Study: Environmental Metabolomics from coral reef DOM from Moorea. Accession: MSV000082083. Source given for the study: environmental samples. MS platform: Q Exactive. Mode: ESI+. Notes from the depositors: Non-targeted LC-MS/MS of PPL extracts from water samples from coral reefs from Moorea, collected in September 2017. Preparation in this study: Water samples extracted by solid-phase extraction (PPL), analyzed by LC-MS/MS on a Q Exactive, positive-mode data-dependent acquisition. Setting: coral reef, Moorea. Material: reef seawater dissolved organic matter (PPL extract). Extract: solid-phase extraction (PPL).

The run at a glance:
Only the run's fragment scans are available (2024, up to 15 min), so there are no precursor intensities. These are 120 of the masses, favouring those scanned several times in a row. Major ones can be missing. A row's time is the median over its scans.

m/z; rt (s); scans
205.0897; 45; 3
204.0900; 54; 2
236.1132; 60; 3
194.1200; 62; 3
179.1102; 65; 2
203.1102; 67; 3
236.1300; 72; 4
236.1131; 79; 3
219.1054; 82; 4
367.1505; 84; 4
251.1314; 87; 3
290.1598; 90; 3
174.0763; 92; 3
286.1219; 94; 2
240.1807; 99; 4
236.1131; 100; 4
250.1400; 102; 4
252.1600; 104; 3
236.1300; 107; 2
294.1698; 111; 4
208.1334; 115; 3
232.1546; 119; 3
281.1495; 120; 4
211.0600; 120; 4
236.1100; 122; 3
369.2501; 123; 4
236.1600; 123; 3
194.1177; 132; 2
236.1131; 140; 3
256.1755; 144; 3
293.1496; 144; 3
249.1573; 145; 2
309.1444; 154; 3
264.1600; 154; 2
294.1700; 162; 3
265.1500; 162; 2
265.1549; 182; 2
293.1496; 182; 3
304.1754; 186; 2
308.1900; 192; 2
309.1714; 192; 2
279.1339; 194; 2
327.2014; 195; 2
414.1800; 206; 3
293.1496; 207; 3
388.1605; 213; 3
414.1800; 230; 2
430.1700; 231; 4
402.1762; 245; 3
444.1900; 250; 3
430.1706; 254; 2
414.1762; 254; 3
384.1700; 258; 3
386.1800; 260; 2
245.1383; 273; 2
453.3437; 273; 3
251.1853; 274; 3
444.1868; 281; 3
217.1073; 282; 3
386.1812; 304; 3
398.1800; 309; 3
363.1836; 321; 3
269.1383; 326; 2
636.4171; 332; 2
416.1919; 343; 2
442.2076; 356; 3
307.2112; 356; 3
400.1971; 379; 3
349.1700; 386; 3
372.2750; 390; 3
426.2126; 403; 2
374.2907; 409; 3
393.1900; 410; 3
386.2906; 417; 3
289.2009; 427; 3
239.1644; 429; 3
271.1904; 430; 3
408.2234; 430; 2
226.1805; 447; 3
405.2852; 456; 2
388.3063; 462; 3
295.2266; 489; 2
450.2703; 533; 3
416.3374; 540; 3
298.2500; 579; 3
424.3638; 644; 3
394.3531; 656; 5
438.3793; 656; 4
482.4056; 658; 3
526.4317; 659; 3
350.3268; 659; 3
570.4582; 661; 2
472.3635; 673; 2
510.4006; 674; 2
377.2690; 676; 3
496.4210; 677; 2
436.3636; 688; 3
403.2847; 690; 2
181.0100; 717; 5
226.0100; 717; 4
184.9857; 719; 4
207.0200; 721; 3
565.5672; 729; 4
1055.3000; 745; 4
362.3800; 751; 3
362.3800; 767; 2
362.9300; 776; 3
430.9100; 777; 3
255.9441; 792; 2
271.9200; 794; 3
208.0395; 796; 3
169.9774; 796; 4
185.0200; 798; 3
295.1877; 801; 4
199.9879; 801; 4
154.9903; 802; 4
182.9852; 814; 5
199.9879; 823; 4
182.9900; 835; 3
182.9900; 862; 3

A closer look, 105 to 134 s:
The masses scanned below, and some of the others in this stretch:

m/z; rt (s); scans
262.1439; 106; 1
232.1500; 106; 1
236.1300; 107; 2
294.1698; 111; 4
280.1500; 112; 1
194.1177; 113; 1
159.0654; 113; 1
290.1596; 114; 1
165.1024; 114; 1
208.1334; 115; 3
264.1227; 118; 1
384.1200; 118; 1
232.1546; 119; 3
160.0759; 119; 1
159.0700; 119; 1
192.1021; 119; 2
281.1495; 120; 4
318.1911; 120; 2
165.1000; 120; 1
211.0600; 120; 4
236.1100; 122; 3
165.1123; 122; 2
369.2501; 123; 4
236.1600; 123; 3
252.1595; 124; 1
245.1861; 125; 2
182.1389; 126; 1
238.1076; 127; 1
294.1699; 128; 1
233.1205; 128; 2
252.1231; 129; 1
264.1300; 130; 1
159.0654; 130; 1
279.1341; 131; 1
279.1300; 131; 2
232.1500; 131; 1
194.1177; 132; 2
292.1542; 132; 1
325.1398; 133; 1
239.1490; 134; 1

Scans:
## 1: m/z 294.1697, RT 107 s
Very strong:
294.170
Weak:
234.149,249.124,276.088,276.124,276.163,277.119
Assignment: Ion formula C16H24NO4+; adduct and structure open. This scan alone may not settle the call.

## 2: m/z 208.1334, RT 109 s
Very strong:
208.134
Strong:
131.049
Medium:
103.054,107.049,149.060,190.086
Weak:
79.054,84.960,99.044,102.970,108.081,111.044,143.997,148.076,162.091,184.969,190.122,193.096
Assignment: Ion formula C12H18NO2+; adduct and structure open.
Peak formulas, by exact mass: 79.054 = C6H7+; 103.054 = C8H7+; 107.049 = C7H7O+; 131.049 = C9H7O+; 149.060 = C9H9O2+ loss of C3H9N; 162.091 = C10H12NO+ loss of C2H6O; 208.134 = precursor

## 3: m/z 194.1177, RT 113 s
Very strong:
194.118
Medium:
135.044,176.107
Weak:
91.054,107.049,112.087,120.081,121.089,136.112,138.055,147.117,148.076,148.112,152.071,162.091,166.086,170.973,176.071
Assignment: Ion C11H16NO2+, likely [M+H]+ of C11H15NO2; structure open.
Peak formulas, by exact mass: 107.049 = C7H7O+ loss of C4H9NO; 120.081 = C8H10N+ loss of C3H6O2; 121.089 = C8H11N+•; 135.044 = C8H7O2+ loss of C3H9N; 136.112 = C9H14N+ loss of C2H2O2; 138.055 = C7H8NO2+ loss of C4H8; 148.076 = C9H10NO+ loss of C2H6O; 148.112 = C10H14N+ loss of CH2O2; 152.071 = C8H10NO2+ loss of C3H6; 162.091 = C10H12NO+ loss of CH4O; 166.086 = C9H12NO2+ loss of C2H4; 176.107 = C11H14NO+ loss of H2O; 194.118 = precursor
Ranked candidates for C11H15NO2 [M+H]+: 0.14 2-phenyl-2-(propylamino)acetic acid, CCCNC(C(=O)O)c1ccccc1; 0.07 2-phenyl-2-(trimethylazaniumyl)acetate, C[N+](C)(C)C(C(=O)[O-])c1ccccc1; 0.79 other

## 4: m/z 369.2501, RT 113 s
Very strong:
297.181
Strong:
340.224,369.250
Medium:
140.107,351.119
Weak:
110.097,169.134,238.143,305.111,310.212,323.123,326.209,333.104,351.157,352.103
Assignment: Fragments with one fitting formula: 140.107 C8H14NO+. Candidate ion formulas, none certain: C18H33N4O4+ 0.50. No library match.

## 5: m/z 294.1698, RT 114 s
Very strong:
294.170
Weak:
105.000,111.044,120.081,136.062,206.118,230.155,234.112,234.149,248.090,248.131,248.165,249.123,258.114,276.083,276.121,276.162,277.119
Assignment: Ion formula C16H24NO4+; adduct and structure open. This scan alone may not settle the call.

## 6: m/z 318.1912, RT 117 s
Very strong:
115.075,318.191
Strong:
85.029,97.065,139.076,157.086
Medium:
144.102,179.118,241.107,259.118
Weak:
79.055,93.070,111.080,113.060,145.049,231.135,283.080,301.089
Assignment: Ion formula C15H28NO6+; adduct and structure open.
Peak formulas, by exact mass: 85.029 = C4H5O2+; 93.070 = C7H9+; 97.065 = C6H9O+; 113.060 = C6H9O2+; 115.075 = C6H11O2+; 139.076 = C8H11O2+; 144.102 = C7H14NO2+; 157.086 = C8H13O3+; 241.107 = C12H17O5+; 259.118 = C12H19O6+ loss of C3H9N; 318.191 = precursor

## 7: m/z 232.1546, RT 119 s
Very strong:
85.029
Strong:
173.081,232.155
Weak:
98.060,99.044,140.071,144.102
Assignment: acylcarnitine; CAR 4:0; C11H21NO4; [M+H]+.
Peak formulas, by exact mass: 85.029 = C4H5O2+; 173.081 = C8H13O4+ loss of C3H9N; 232.155 = precursor

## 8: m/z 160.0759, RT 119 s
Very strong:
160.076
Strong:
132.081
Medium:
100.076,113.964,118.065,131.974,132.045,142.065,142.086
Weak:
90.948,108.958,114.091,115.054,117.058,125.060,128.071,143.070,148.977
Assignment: Ion formula C10H10NO+; adduct and structure open.
Peak formulas, by exact mass: 115.054 = C9H7+ loss of CH3NO; 118.065 = C8H8N+ loss of C2H2O; 132.045 = C8H6NO+ loss of C2H4; 132.081 = C9H10N+ loss of CO; 142.065 = C10H8N+ loss of H2O; 160.076 = precursor

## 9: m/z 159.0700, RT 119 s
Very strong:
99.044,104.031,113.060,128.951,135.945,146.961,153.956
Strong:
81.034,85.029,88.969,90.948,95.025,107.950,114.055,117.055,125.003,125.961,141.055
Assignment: Likely inorganic or metal-containing ion. This scan alone may not settle the call.

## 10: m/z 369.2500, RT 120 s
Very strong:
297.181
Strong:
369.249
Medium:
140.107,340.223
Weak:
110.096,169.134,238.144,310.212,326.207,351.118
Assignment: Tentative composition C18H33N4O4+. Another ion of the same compound would help confirm this.
Peak formulas, by exact mass: 140.107 = C8H14NO+; 297.181 = C15H25N2O4+ loss of C3H8N2; 340.223 = C17H30N3O4+ loss of CH3N; 369.249 = precursor

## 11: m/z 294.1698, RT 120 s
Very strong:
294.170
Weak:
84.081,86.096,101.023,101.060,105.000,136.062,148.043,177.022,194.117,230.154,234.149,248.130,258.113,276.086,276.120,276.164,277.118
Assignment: Tentative composition C16H24NO4+.

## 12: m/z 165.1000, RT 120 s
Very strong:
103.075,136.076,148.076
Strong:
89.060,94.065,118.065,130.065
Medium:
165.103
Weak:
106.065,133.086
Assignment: Ion C9H13N2O+, likely [M+H]+ of C9H12N2O; structure open.
Peak formulas, by exact mass: 94.065 = C6H8N+ loss of C3H5NO; 118.065 = C8H8N+ loss of CH5NO; 130.065 = C9H8N+ loss of H2O + NH3; 136.076 = C8H10NO+ loss of CH3N; 148.076 = C9H10NO+ loss of NH3; 165.103 = precursor
Ranked candidates for C9H12N2O [M+H]+: 0.37 Kynuramine, NCCC(=O)c1ccccc1N; 0.63 other

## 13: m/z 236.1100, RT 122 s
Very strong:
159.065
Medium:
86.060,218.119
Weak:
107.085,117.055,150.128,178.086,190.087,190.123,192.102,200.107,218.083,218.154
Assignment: Fragments with one fitting formula: 86.060 C4H8NO+. Formula: undetermined. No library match.

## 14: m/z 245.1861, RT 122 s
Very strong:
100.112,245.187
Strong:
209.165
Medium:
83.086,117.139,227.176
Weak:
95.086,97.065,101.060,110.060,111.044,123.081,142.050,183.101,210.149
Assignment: Ion C12H25N2O3+, likely [M+H]+ of C12H24N2O3; structure open.
Peak formulas, by exact mass: 83.086 = C6H11+; 100.112 = C6H14N+; 117.139 = C6H17N2+; 209.165 = C12H21N2O+ loss of 2 H2O; 227.176 = C12H23N2O2+ loss of H2O; 245.187 = precursor
Ranked candidates for C12H24N2O3 [M+H]+: 0.22 6-(6-aminohexylamino)-6-oxohexanoic acid, NCCCCCCNC(=O)CCCCC(=O)O (in silico); 0.78 other

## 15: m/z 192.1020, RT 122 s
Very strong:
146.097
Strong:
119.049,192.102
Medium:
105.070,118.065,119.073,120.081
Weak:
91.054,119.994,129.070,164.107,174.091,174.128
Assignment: Level 3: related to the [M+H]+ ion of 2-Hydroxy-N-phenylpropanamide, CC(O)C(=O)Nc1ccccc1, with +C2H2 (+26.0157 Da). Formula C11H13NO2, [M+H]+. The formula is firmer than the structure.
Peak formulas, by exact mass: 105.070 = C8H9+ loss of C3H5NO2; 118.065 = C8H8N+ loss of C3H6O2; 120.081 = C8H10N+ loss of C3H4O2; 129.070 = C10H9+ loss of CH5NO2; 146.097 = C10H12N+ loss of CH2O2; 174.091 = C11H12NO+ loss of H2O; 192.102 = precursor

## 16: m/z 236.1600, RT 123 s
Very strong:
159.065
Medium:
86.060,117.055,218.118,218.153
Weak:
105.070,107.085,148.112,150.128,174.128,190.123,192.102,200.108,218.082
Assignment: Fragments with one fitting formula: 86.060 C4H8NO+. Formula: undetermined. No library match.

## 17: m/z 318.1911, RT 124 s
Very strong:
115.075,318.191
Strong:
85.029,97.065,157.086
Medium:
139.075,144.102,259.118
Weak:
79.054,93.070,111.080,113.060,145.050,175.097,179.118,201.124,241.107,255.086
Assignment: A weak lead: CAR 8:1;O2, C15H27NO6, [M+H]+.
Peak formulas, by exact mass: 79.054 = C6H7+; 85.029 = C4H5O2+; 93.070 = C7H9+; 97.065 = C6H9O+; 115.075 = C6H11O2+; 139.075 = C8H11O2+; 144.102 = C7H14NO2+; 157.086 = C8H13O3+; 241.107 = C12H17O5+; 259.118 = C12H19O6+ loss of C3H9N; 318.191 = precursor

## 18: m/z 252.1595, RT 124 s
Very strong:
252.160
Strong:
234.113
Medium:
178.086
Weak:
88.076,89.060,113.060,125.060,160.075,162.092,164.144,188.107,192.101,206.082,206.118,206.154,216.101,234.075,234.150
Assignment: Tentative composition C14H22NO3+.

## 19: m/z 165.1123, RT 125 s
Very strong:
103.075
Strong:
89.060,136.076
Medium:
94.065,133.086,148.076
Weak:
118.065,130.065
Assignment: Likely Triethylene glycol monomethyl ether, COCCOCCOCCO (C7H16O4, [M+H]+).
Peak formulas, by exact mass: 89.060 = C4H9O2+ loss of C3H8O2; 103.075 = C5H11O2+ (piece *CCOCCOC); 133.086 = C6H13O3+ loss of CH4O
Ranked candidates for C7H16O4 [M+H]+: 0.72 Triethylene glycol monomethyl ether, COCCOCCOCCO; 0.28 other

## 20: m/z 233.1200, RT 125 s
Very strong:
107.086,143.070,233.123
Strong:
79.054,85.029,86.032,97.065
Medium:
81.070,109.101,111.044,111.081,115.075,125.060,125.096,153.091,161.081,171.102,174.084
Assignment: Fragments with one fitting formula: 171.102 C9H15O3+, 143.070 C7H11O3+, 125.096 C8H13O+, 115.075 C6H11O2+, 111.081 C7H11O+, 109.101 C8H13+, 97.065 C6H9O+, 85.029 C4H5O2+, 81.070 C6H9+. Candidate ion formulas, none certain: C11H21O3S+ 0.27. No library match.

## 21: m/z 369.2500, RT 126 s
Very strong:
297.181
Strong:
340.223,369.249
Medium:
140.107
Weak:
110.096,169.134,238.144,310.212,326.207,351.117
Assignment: Candidate ion formulas, none certain: C18H33N4O4+ 0.82. Top candidate: [M+H]+ of C18H32N4O4. If C18H33N4O4+: assigned ions: 340.223 C17H30N3O4+, 297.181 C15H25N2O4+, 140.107 C8H14NO+. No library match.

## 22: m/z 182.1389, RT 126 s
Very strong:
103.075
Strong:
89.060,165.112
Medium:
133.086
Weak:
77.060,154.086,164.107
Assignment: Elutes with scan 19, and together they fit one molecule, C7H16O4, as [M+H]+ there and [M+NH4]+ here. Likely Triethylene glycol monomethyl ether, COCCOCCOCCO (C7H16O4, [M+NH4]+).
Peak formulas, by exact mass: 89.060 = C4H9O2+; 103.075 = C5H11O2+ (piece *CCOCCOC); 133.086 = C6H13O3+; 165.112 = C7H17O4+ loss of NH3
Ranked candidates for C7H16O4 [M+NH4]+: 0.80 Triethylene glycol monomethyl ether, COCCOCCOCCO; 0.20 other

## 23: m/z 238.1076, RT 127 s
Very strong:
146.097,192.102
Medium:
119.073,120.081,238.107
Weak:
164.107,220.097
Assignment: Ion C12H16NO4+, likely [M+H]+ of C12H15NO4; structure open. Likely class: Carboxylic acids and derivatives.
Peak formulas, by exact mass: 120.081 = C8H10N+; 146.097 = C10H12N+ loss of C2H4O4; 192.102 = C11H14NO2+ loss of CH2O2; 238.107 = precursor

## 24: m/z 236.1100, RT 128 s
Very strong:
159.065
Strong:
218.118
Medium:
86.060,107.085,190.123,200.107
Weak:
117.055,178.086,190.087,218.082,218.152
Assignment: Fragments with one fitting formula: 107.085 C8H11+, 86.060 C4H8NO+. Formula: undetermined. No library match.

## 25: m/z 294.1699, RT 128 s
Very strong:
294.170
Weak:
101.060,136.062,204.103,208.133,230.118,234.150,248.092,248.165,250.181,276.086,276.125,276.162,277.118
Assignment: Ion formula C16H24NO4+; adduct and structure open. This scan alone may not settle the call.

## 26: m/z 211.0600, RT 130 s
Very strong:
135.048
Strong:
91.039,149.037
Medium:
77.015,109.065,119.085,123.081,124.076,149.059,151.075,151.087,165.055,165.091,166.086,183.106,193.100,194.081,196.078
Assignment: Fragments with one fitting formula: 123.081 C8H11O+, 109.065 C7H9O+, 91.039 C3H7O3+. Formula: undetermined. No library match.

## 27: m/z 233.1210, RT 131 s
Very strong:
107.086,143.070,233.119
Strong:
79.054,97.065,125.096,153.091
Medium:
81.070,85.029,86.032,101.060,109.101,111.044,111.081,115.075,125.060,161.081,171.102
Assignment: Candidate ion formulas, none certain: C11H21O3S+ 0.76. If C11H21O3S+: fragments: 171.102 C9H15O3+, 153.091 C9H13O2+, 143.070 C7H11O3+, 125.096 C8H13O+, 125.060 C7H9O2+, 115.075 C6H11O2+, 111.081 C7H11O+, 111.044 C6H7O2+, 109.101 C8H13+, 107.086 C8H11+, 101.060 C5H9O2+, 97.065 C6H9O+, 85.029 C4H5O2+, 81.070 C6H9+, 79.054 C6H7+. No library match.

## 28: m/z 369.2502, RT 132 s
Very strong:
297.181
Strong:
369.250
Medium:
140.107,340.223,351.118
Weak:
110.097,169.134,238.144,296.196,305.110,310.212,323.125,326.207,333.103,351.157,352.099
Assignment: Fragments with one fitting formula: 140.107 C8H14NO+. Candidate ion formulas, none certain: C18H33N4O4+ 0.32. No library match.

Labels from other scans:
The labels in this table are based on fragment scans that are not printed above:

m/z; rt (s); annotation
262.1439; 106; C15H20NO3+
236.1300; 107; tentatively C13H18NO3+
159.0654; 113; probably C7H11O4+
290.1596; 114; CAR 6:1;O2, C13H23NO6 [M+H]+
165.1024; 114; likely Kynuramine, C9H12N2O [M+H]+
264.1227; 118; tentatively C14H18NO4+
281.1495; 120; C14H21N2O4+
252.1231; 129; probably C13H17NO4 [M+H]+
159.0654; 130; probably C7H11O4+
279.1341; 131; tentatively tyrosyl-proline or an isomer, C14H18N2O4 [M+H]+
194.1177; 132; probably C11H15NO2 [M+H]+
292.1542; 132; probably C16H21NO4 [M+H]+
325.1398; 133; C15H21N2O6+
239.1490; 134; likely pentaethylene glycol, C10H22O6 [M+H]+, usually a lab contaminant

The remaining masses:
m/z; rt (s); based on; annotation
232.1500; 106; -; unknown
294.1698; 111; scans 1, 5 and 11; probably C16H24NO4+
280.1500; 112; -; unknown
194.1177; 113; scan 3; probably C11H15NO2 [M+H]+
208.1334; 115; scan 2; C12H18NO2+
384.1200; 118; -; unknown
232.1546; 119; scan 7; CAR 4:0, C11H21NO4 [M+H]+
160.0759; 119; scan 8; C10H10NO+
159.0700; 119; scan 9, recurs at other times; probably an inorganic or metal-containing ion (perhaps background, or a peak's tail)
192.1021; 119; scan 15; probably C11H13NO2 [M+H]+
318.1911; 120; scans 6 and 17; tentatively CAR 8:1;O2, C15H27NO6 [M+H]+
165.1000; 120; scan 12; probably C9H12N2O [M+H]+
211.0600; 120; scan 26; unknown
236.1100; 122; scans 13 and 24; unknown
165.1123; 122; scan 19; likely Triethylene glycol monomethyl ether, C7H16O4 [M+H]+, usually a lab contaminant
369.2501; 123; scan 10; tentatively C18H33N4O4+
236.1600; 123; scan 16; unknown
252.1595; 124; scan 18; tentatively C14H22NO3+
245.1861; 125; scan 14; probably C12H24N2O3 [M+H]+
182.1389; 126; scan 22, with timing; probably [M+NH4]+ of the molecule that gives 165.1123 (likely Triethylene glycol monomethyl ether), usually a lab contaminant
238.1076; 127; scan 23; probably C12H15NO4 [M+H]+
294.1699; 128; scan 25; probably C16H24NO4+
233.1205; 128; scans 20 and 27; unknown
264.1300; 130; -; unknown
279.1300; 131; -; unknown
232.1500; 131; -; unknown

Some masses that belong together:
- At 122 s, 2 masses probably come from one molecule, likely Triethylene glycol monomethyl ether (C7H16O4), usually a lab contaminant: 165.1123 [M+H]+ and 182.1389 [M+NH4]+.